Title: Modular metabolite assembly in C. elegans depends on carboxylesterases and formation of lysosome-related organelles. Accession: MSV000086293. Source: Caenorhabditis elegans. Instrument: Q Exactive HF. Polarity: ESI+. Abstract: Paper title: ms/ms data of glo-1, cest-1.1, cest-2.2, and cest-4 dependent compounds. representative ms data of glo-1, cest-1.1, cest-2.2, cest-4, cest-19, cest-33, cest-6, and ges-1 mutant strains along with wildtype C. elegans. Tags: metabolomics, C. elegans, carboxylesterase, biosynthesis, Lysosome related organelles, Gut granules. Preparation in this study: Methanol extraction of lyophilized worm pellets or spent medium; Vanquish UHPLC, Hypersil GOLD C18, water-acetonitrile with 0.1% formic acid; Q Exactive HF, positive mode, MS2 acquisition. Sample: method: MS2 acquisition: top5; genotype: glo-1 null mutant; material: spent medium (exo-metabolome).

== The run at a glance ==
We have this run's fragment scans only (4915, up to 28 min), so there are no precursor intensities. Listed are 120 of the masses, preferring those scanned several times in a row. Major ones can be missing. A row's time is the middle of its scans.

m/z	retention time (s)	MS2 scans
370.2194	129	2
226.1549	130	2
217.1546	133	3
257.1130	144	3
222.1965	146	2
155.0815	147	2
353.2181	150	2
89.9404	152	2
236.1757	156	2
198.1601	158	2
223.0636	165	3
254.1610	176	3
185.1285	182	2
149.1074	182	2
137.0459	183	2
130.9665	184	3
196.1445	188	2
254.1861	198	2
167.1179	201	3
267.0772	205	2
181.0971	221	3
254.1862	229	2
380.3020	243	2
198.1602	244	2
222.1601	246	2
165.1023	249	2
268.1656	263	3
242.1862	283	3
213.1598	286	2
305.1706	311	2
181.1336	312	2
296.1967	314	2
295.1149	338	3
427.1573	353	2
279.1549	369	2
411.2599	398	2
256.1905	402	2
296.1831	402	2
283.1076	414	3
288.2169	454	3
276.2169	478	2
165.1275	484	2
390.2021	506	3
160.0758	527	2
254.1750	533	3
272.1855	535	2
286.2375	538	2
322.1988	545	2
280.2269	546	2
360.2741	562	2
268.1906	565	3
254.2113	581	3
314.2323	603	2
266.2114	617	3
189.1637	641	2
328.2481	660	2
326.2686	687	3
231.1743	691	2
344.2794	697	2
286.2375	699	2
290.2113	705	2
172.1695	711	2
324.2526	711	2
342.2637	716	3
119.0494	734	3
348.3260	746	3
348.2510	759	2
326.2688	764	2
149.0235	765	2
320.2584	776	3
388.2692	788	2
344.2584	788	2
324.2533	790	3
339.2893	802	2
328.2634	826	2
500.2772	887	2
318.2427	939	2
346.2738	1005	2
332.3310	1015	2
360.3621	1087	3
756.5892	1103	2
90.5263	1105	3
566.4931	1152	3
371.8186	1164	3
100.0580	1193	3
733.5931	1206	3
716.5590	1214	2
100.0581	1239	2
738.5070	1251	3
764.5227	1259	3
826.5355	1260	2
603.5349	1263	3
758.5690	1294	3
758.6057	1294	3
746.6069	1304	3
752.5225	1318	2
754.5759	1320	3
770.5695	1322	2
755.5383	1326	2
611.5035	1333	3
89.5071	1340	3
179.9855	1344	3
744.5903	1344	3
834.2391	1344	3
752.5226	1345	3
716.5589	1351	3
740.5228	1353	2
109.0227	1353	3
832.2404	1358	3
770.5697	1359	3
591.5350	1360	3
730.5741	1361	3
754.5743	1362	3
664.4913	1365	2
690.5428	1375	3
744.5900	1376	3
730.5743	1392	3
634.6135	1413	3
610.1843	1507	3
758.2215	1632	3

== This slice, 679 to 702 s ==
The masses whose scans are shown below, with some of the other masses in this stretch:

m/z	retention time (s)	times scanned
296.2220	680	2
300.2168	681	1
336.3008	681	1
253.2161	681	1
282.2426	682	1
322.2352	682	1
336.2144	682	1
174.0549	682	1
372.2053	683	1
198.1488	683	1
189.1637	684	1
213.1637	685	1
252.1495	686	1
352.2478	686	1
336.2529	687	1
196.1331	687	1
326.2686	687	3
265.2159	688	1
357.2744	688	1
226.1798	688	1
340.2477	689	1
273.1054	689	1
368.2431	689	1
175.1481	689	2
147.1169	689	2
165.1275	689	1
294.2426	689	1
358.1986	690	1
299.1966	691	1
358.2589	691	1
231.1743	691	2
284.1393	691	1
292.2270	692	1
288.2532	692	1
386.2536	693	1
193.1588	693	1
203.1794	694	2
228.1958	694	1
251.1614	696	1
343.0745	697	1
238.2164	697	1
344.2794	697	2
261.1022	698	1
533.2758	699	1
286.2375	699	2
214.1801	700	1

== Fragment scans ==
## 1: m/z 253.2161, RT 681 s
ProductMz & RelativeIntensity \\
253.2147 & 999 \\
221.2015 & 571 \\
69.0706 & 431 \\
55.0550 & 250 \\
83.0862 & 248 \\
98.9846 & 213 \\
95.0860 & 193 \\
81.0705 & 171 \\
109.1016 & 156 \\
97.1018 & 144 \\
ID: Low-mass fragments fit 109.1016 C8H13+, 97.1018 C7H13+, 95.0860 C7H11+, 83.0862 C6H11+, 81.0705 C6H9+, 69.0706 C5H9+. No confident formula. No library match.

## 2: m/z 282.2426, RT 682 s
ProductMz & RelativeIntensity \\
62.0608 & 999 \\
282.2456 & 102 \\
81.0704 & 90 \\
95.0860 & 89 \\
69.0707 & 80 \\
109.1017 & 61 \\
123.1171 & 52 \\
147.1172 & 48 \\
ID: [M+H]+ of NAE 15:2, C17H31NO2 (rule-based lipid annotation). Double-bond position and branching are not determined.
Fragment ions: 62.0608: C2H8NO+ | 69.0707: C5H9+ | 81.0704: C6H9+ | 95.0860: C7H11+ | 109.1017: C8H13+ | 123.1171: C9H15+ | 147.1172: C11H15+ | 282.2456: C17H32NO2+ (precursor)

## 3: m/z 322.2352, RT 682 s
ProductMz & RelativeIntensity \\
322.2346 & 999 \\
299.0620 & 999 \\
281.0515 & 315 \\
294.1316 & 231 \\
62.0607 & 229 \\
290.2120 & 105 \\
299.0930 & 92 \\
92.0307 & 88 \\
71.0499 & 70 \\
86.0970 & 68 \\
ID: Low-mass fragments fit 86.0970 C5H12N+, 71.0499 C4H7O+, 62.0607 C2H8NO+. No confident formula. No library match.

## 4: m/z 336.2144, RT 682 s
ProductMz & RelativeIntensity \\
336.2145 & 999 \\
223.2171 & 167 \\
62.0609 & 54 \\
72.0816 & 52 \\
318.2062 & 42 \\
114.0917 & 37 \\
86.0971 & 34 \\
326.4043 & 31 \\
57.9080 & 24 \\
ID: Composition C17H31NNaO4+; not identified further. Another ion of the same compound would help confirm this.

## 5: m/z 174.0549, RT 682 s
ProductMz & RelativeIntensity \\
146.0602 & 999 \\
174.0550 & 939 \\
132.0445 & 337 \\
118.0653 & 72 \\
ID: Composition C10H8NO2+; not identified further. Likely class: Indoles and derivatives.
Fragment ions: 118.0653: C8H8N+ | 132.0445: C8H6NO+ | 146.0602: C9H8NO+ | 174.0550: C10H8NO2+ (precursor)

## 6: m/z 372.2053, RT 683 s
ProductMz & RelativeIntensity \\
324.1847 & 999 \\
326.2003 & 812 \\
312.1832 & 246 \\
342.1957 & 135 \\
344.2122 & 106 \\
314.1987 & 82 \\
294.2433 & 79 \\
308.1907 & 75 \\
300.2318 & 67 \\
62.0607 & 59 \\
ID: Precursor loses CO to 344.2122, CH2O to 342.1957, CH2O2 to 326.2003. Low-mass fragments fit 62.0607 C2H8NO+. Formula candidates: C15H34NO7S+, score 0.13. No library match.

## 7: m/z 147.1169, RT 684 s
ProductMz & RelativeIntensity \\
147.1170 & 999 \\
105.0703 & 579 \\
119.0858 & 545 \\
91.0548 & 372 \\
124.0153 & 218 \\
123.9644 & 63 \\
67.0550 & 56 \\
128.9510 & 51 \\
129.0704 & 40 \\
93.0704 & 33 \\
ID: Composition C11H15+; not identified further.
Fragment ions: 67.0550: C5H7+ | 91.0548: C7H7+ | 93.0704: C7H9+ | 105.0703: C8H9+ | 119.0858: C9H11+ | 147.1170: C11H15+ (precursor)

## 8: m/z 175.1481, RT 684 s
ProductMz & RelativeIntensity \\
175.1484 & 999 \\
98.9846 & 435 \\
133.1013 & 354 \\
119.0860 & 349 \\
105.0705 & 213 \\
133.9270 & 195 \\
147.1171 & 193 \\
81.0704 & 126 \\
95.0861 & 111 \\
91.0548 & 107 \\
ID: Composition C13H19+; not identified further.
Chance of each structure for C13H20O [M+H-H2O]+: 10% Ionone, CC(=O)C=CC1C(C)=CCCC1(C)C | 6% 2,4,7-Tridecatrienal, CCCCCC=CCC=CC=CC=O | 4% CCC=CC=CC=CC=CC(O)CC (in silico) | 4% 6-prop-1-en-2-yl-2,3,4,4a,5,6,7,8-octahydronaphthalen-2-ol, C=C(C)C1CCC2=CC(O)CCC2C1 | 3% C=CC=CCC(O)C=CC=CCCC (in silico) | 73% something else
Fragment ions: 81.0704: C6H9+ | 91.0548: C7H7+ | 95.0861: C7H11+ | 105.0705: C8H9+ | 119.0860: C9H11+ | 133.1013: C10H13+ | 147.1171: C11H15+ | 175.1484: C13H19+ (precursor)

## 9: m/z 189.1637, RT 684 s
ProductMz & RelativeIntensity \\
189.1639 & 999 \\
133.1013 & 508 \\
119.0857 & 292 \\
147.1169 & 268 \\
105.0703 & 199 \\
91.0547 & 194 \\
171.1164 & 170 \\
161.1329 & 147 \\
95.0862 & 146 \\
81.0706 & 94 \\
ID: Composition C14H21+; not identified further.
Chance of each structure for C14H22O [M+H-H2O]+: 7% C=C(C)C1CCC2(C)CCC(O)C=C2C1 | 3% CC1(O)CCC2C=CCC3C(C21)C3(C)C (in silico) | 3% CC1=CC2(C=CC(C)O2)C(C(C)C)CC1 | 87% something else
Fragment ions: 81.0706: C6H9+ | 91.0547: C7H7+ | 95.0862: C7H11+ | 105.0703: C8H9+ | 119.0857: C9H11+ | 133.1013: C10H13+ | 147.1169: C11H15+ | 161.1329: C12H17+ | 189.1639: C14H21+ (precursor)

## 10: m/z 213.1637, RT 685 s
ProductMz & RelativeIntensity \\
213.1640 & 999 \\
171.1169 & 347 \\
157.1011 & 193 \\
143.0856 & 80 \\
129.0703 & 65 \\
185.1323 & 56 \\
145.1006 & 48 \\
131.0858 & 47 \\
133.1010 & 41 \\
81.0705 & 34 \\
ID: Composition C16H21+; not identified further.
Fragment ions: 81.0705: C6H9+ | 129.0703: C10H9+ | 131.0858: C10H11+ | 133.1010: C10H13+ | 143.0856: C11H11+ | 157.1011: C12H13+ | 171.1169: C13H15+ | 185.1323: C14H17+ | 213.1640: C16H21+ (precursor)

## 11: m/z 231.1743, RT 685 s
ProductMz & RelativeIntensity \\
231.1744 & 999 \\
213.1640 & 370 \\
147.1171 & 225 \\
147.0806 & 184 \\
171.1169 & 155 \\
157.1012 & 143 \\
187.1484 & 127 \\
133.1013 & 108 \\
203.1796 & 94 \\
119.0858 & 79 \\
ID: Composition C16H23O+; not identified further.
Fragment ions: 119.0858: C9H11+ | 133.1013: C10H13+ | 147.0806: C10H11O+ | 147.1171: C11H15+ | 157.1012: C12H13+ | 171.1169: C13H15+ | 187.1484: C14H19+ | 203.1796: C15H23+ | 213.1640: C16H21+ | 231.1744: C16H23O+ (precursor)

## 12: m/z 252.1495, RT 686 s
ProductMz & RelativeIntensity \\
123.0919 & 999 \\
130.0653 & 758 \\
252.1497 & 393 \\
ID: C16H18N3+; most likely C16H17N3 as [M+H]+. No structure assigned.
Fragment ions: 123.0919: C7H11N2+ | 130.0653: C9H8N+ | 252.1497: C16H18N3+ (precursor)

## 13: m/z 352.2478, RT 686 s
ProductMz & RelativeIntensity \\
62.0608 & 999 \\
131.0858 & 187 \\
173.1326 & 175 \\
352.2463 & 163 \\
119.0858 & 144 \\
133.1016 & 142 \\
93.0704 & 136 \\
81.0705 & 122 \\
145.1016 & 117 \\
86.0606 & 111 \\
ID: Composition C20H34NO4+; not identified further.
Fragment ions: 62.0608: C2H8NO+ | 81.0705: C6H9+ | 86.0606: C4H8NO+ | 93.0704: C7H9+ | 119.0858: C9H11+ | 131.0858: C10H11+ | 133.1016: C10H13+ | 145.1016: C11H13+ | 173.1326: C13H17+ | 352.2463: C20H34NO4+ (precursor)

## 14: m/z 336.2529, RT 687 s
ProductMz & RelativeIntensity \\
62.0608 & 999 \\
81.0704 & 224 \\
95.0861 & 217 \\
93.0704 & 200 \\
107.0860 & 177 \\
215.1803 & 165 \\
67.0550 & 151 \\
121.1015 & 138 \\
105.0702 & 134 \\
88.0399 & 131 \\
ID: Composition C20H34NO3+; not identified further.
Fragment ions: 62.0608: C2H8NO+ | 67.0550: C5H7+ | 81.0704: C6H9+ | 88.0399: C3H6NO2+ | 93.0704: C7H9+ | 95.0861: C7H11+ | 105.0702: C8H9+ | 107.0860: C8H11+ | 121.1015: C9H13+ | 215.1803: C16H23+

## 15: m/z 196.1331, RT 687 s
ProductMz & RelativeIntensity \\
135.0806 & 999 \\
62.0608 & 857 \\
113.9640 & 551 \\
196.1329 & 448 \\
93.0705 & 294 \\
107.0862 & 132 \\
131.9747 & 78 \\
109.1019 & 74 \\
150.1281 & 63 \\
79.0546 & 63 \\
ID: Composition C11H18NO2+; not identified further.
Fragment ions: 62.0608: C2H8NO+ | 79.0546: C6H7+ | 93.0705: C7H9+ | 107.0862: C8H11+ | 109.1019: C8H13+ | 135.0806: C9H11O+ | 150.1281: C10H16N+ | 196.1329: C11H18NO2+ (precursor)

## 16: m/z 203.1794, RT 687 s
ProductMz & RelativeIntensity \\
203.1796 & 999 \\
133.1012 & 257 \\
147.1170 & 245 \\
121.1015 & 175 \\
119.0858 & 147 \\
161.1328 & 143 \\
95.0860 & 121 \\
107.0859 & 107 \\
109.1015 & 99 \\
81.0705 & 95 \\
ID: Composition C15H23+; not identified further.
Fragment ions: 81.0705: C6H9+ | 95.0860: C7H11+ | 107.0859: C8H11+ | 109.1015: C8H13+ | 119.0858: C9H11+ | 121.1015: C9H13+ | 133.1012: C10H13+ | 147.1170: C11H15+ | 161.1328: C12H17+ | 203.1796: C15H23+ (precursor)

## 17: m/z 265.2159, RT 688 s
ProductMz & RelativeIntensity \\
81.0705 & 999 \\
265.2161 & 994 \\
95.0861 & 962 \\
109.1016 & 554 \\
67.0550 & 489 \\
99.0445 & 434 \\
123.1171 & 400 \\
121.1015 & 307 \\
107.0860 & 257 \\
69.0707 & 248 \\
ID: Composition C17H29O2+; not identified further.
Fragment ions: 67.0550: C5H7+ | 69.0707: C5H9+ | 81.0705: C6H9+ | 95.0861: C7H11+ | 99.0445: C5H7O2+ | 107.0860: C8H11+ | 109.1016: C8H13+ | 121.1015: C9H13+ | 123.1171: C9H15+ | 265.2161: C17H29O2+ (precursor)

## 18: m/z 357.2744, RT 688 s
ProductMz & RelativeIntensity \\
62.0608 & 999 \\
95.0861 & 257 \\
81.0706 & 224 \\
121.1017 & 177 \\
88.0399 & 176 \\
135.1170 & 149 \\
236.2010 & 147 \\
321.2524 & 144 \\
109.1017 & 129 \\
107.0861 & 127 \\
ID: Ion formula probably C19H37N2O4+. Another ion of the same compound would help confirm this.
Fragment ions: 62.0608: C2H8NO+ | 81.0706: C6H9+ | 88.0399: C3H6NO2+ | 95.0861: C7H11+ | 107.0861: C8H11+ | 109.1017: C8H13+ | 121.1017: C9H13+ | 135.1170: C10H15+ | 236.2010: C15H26NO+

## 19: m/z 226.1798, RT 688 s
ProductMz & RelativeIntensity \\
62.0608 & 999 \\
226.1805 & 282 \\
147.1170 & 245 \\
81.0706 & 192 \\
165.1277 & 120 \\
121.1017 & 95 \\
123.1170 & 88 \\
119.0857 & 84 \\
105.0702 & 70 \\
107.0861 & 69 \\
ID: Composition C13H24NO2+; not identified further.
Fragment ions: 62.0608: C2H8NO+ | 81.0706: C6H9+ | 105.0702: C8H9+ | 107.0861: C8H11+ | 119.0857: C9H11+ | 121.1017: C9H13+ | 123.1170: C9H15+ | 147.1170: C11H15+ | 165.1277: C11H17O+ | 226.1805: C13H24NO2+ (precursor)

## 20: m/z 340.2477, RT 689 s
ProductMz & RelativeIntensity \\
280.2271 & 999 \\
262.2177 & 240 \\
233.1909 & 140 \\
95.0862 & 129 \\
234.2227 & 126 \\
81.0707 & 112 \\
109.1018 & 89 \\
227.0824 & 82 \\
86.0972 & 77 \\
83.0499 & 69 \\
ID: Ion formula probably C19H34NO4+.

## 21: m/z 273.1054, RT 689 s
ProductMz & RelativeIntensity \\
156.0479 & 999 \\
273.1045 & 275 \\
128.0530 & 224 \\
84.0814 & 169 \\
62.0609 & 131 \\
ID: Composition C15H17N2OS+; not identified further.
Fragment ions: 62.0609: C2H8NO+ | 84.0814: C5H10N+ | 128.0530: C6H10NS+ | 156.0479: C7H10NOS+ | 273.1045: C15H17N2OS+ (precursor)

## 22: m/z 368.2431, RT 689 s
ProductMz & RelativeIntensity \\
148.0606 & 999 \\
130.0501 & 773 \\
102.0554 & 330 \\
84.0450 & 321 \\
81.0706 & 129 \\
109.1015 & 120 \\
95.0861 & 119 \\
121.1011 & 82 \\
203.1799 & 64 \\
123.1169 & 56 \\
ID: C20H34NO5+; most likely C20H33NO5 as [M+H]+. No structure assigned. Likely class: Carboxylic acids and derivatives.
Fragment ions: 81.0706: C6H9+ | 84.0450: C4H6NO+ | 95.0861: C7H11+ | 102.0554: C4H8NO2+ | 109.1015: C8H13+ | 121.1011: C9H13+ | 123.1169: C9H15+ | 130.0501: C5H8NO3+ | 148.0606: C5H10NO4+ | 203.1799: C15H23+

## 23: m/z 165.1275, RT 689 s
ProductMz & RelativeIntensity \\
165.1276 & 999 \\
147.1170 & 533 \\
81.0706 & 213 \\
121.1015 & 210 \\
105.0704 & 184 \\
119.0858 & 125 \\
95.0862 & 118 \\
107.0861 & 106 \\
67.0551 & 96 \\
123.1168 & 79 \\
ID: Composition C11H17O+; not identified further.
Fragment ions: 67.0551: C5H7+ | 81.0706: C6H9+ | 95.0862: C7H11+ | 105.0704: C8H9+ | 107.0861: C8H11+ | 119.0858: C9H11+ | 121.1015: C9H13+ | 123.1168: C9H15+ | 147.1170: C11H15+ | 165.1276: C11H17O+ (precursor)

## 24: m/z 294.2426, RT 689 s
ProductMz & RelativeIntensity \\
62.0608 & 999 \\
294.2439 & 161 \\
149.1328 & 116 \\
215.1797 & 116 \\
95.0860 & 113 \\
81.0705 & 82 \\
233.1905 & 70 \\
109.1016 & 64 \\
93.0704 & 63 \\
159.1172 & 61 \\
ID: NAE 16:3, C18H31NO2, [M+H]+; N-acylethanolamine by its class-specific fragments.
Fragment ions: 62.0608: C2H8NO+ | 81.0705: C6H9+ | 93.0704: C7H9+ | 95.0860: C7H11+ | 109.1016: C8H13+ | 149.1328: C11H17+ | 159.1172: C12H15+ | 215.1797: C16H23+ | 233.1905: C16H25O+ | 294.2439: C18H32NO2+ (precursor)

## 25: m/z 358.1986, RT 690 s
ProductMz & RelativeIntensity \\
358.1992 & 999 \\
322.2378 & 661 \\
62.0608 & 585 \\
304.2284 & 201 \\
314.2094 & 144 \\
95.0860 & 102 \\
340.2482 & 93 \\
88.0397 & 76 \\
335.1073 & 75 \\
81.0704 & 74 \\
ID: Ion formula probably C19H29NNaO4+. Another ion of the same compound would help confirm this.

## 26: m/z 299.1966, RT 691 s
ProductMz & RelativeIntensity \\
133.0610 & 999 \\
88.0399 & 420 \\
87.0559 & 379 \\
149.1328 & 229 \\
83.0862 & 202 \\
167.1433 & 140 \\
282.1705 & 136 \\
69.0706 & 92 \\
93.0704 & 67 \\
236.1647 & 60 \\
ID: C15H27N2O4+; most likely C15H26N2O4 as [M+H]+. No structure assigned.
Fragment ions: 69.0706: C5H9+ | 83.0862: C6H11+ | 87.0559: C3H7N2O+ | 88.0399: C3H6NO2+ | 93.0704: C7H9+ | 133.0610: C4H9N2O3+ | 149.1328: C11H17+ | 167.1433: C11H19O+ | 236.1647: C14H22NO2+ | 282.1705: C15H24NO4+

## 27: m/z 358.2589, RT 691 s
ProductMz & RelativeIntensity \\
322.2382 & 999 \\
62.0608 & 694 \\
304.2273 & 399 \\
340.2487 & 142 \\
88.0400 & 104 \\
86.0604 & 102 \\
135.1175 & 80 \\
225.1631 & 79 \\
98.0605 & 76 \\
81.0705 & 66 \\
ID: Composition C19H36NO5+; not identified further.
Fragment ions: 62.0608: C2H8NO+ | 81.0705: C6H9+ | 86.0604: C4H8NO+ | 88.0400: C3H6NO2+ | 98.0605: C5H8NO+ | 135.1175: C10H15+ | 322.2382: C19H32NO3+ | 340.2487: C19H34NO4+

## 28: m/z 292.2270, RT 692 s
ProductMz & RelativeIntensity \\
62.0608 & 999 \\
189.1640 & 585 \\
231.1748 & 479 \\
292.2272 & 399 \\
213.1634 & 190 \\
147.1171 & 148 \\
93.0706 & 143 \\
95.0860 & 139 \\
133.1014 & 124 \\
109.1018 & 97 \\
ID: Fragments are those of a N-acylethanolamine. Mass fits NAE 16:4, C18H29NO2, as [M+H]+. The chain is known only by its carbons and double bonds.
Fragment ions: 62.0608: C2H8NO+ | 93.0706: C7H9+ | 95.0860: C7H11+ | 109.1018: C8H13+ | 133.1014: C10H13+ | 147.1171: C11H15+ | 189.1640: C14H21+ | 231.1748: C16H23O+ | 292.2272: C18H30NO2+ (precursor)

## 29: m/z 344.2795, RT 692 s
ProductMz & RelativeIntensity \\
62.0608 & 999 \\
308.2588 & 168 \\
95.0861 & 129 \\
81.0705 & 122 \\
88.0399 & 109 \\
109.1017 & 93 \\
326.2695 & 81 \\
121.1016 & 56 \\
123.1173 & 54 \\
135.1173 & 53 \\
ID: Composition C19H38NO4+; not identified further.
Fragment ions: 62.0608: C2H8NO+ | 81.0705: C6H9+ | 88.0399: C3H6NO2+ | 95.0861: C7H11+ | 109.1017: C8H13+ | 121.1016: C9H13+ | 123.1173: C9H15+ | 135.1173: C10H15+ | 308.2588: C19H34NO2+ | 326.2695: C19H36NO3+

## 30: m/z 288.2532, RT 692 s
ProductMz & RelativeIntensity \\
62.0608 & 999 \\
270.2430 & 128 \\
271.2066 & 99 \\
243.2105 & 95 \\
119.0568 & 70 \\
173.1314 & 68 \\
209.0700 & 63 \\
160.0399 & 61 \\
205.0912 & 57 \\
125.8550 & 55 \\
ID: C16H34NO3+; most likely C16H33NO3 as [M+H]+. No structure assigned.
Chance of each structure for C16H33NO3 [M+H]+: 20% 3-hydroxy-N-(2-hydroxyethyl)tetradecanamide, CCCCCCCCCCCC(O)CC(=O)NCCO (in silico) | 80% something else
Fragment ions: 62.0608: C2H8NO+ | 270.2430: C16H32NO2+

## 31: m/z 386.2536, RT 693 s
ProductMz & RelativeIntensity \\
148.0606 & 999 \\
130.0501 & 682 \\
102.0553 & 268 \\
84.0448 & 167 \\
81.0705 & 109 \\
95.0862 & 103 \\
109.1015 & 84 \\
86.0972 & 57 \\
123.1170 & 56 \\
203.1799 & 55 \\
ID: C20H36NO6+; most likely C20H35NO6 as [M+H]+. No structure assigned.
Fragment ions: 81.0705: C6H9+ | 84.0448: C4H6NO+ | 86.0972: C5H12N+ | 95.0862: C7H11+ | 102.0553: C4H8NO2+ | 109.1015: C8H13+ | 123.1170: C9H15+ | 130.0501: C5H8NO3+ | 148.0606: C5H10NO4+ | 203.1799: C15H23+

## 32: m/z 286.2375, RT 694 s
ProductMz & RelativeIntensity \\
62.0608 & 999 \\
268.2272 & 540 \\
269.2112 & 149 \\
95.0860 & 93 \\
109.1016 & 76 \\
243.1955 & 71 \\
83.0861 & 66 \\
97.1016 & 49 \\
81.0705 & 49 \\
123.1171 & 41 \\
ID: C16H32NO3+; most likely C16H31NO3 as [M+H]+. No structure assigned.
Fragment ions: 62.0608: C2H8NO+ | 81.0705: C6H9+ | 83.0861: C6H11+ | 95.0860: C7H11+ | 97.1016: C7H13+ | 109.1016: C8H13+ | 123.1171: C9H15+ | 243.1955: C14H27O3+

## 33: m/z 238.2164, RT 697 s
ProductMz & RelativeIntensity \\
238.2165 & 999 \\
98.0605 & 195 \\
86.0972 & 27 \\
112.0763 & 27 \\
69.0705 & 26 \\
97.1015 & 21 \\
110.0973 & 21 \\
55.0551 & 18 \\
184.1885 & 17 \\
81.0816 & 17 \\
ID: Composition C15H28NO+; not identified further.
Fragment ions: 55.0551: C4H7+ | 69.0705: C5H9+ | 86.0972: C5H12N+ | 97.1015: C7H13+ | 98.0605: C5H8NO+ | 110.0973: C7H12N+ | 112.0763: C6H10NO+ | 238.2165: C15H28NO+ (precursor)

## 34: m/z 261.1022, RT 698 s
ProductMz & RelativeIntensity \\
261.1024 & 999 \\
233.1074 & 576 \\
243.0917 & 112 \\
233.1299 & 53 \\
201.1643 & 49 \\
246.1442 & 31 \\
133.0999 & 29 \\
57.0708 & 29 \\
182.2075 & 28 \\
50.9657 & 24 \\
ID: C17H13N2O+; most likely C17H12N2O as [M+H]+. No structure assigned.
Fragment ions: 233.1074: C16H13N2+ | 261.1024: C17H13N2O+ (precursor)

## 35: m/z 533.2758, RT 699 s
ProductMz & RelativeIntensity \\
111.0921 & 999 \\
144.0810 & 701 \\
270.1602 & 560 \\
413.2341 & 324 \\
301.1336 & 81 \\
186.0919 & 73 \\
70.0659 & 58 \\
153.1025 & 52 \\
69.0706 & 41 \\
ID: Low-mass fragments fit 153.1025 C8H13N2O+, 144.0810 C10H10N+, 111.0921 C6H11N2+, 70.0659 C4H8N+. No confident formula. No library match.

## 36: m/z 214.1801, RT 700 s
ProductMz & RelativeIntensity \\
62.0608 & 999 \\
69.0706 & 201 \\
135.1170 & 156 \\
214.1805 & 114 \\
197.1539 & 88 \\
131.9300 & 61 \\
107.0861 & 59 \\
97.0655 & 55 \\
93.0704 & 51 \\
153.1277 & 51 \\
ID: Composition C12H24NO2+; not identified further. Likely class: Organonitrogen compounds.
Fragment ions: 62.0608: C2H8NO+ | 69.0706: C5H9+ | 93.0704: C7H9+ | 97.0655: C6H9O+ | 107.0861: C8H11+ | 135.1170: C10H15+ | 153.1277: C10H17O+ | 197.1539: C12H21O2+ | 214.1805: C12H24NO2+ (precursor)

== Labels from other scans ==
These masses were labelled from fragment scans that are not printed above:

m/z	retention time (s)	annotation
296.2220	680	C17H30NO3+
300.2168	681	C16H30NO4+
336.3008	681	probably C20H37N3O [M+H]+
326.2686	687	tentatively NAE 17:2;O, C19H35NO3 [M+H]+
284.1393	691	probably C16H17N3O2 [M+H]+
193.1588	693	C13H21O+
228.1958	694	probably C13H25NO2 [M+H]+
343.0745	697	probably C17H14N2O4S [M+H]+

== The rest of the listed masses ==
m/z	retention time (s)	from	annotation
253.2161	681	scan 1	unassigned
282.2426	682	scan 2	NAE 15:2, C17H31NO2 [M+H]+
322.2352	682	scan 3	unassigned
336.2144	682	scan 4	probably C17H31NNaO4+
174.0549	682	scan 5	C10H8NO2+
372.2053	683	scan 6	unassigned
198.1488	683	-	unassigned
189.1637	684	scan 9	C14H21+
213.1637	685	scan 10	C16H21+
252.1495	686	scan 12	probably C16H17N3 [M+H]+
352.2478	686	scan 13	C20H34NO4+
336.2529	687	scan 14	C20H34NO3+
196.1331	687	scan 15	C11H18NO2+
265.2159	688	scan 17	C17H29O2+
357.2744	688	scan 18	tentatively C19H37N2O4+
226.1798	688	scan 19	C13H24NO2+
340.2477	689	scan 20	tentatively C19H34NO4+
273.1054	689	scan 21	C15H17N2OS+
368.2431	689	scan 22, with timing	probably [M+H-H2O]+ of the molecule that gives 386.2536 (C20H35NO6)
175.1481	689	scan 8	C13H19+
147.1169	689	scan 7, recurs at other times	C11H15+ (perhaps background, or a peak's tail)
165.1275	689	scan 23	C11H17O+
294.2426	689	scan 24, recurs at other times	NAE 16:3, C18H31NO2 [M+H]+ (perhaps background, or a peak's tail)
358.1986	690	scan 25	tentatively C19H29NNaO4+
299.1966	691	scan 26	probably C15H26N2O4 [M+H]+
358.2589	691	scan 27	C19H36NO5+
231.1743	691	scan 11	C16H23O+
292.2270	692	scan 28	NAE 16:4, C18H29NO2 [M+H]+
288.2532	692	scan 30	probably C16H33NO3 [M+H]+
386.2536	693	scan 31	probably C20H35NO6 [M+H]+
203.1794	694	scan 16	C15H23+
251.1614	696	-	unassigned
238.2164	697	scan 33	C15H28NO+
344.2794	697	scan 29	C19H38NO4+
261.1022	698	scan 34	probably C17H12N2O [M+H]+
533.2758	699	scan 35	unassigned
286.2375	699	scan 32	probably C16H31NO3 [M+H]+
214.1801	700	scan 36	C12H24NO2+

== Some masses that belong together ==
- At 693 s, 2 masses probably come from one molecule, C20H35NO6: 386.2536 [M+H]+ and 368.2431 [M+H-H2O]+.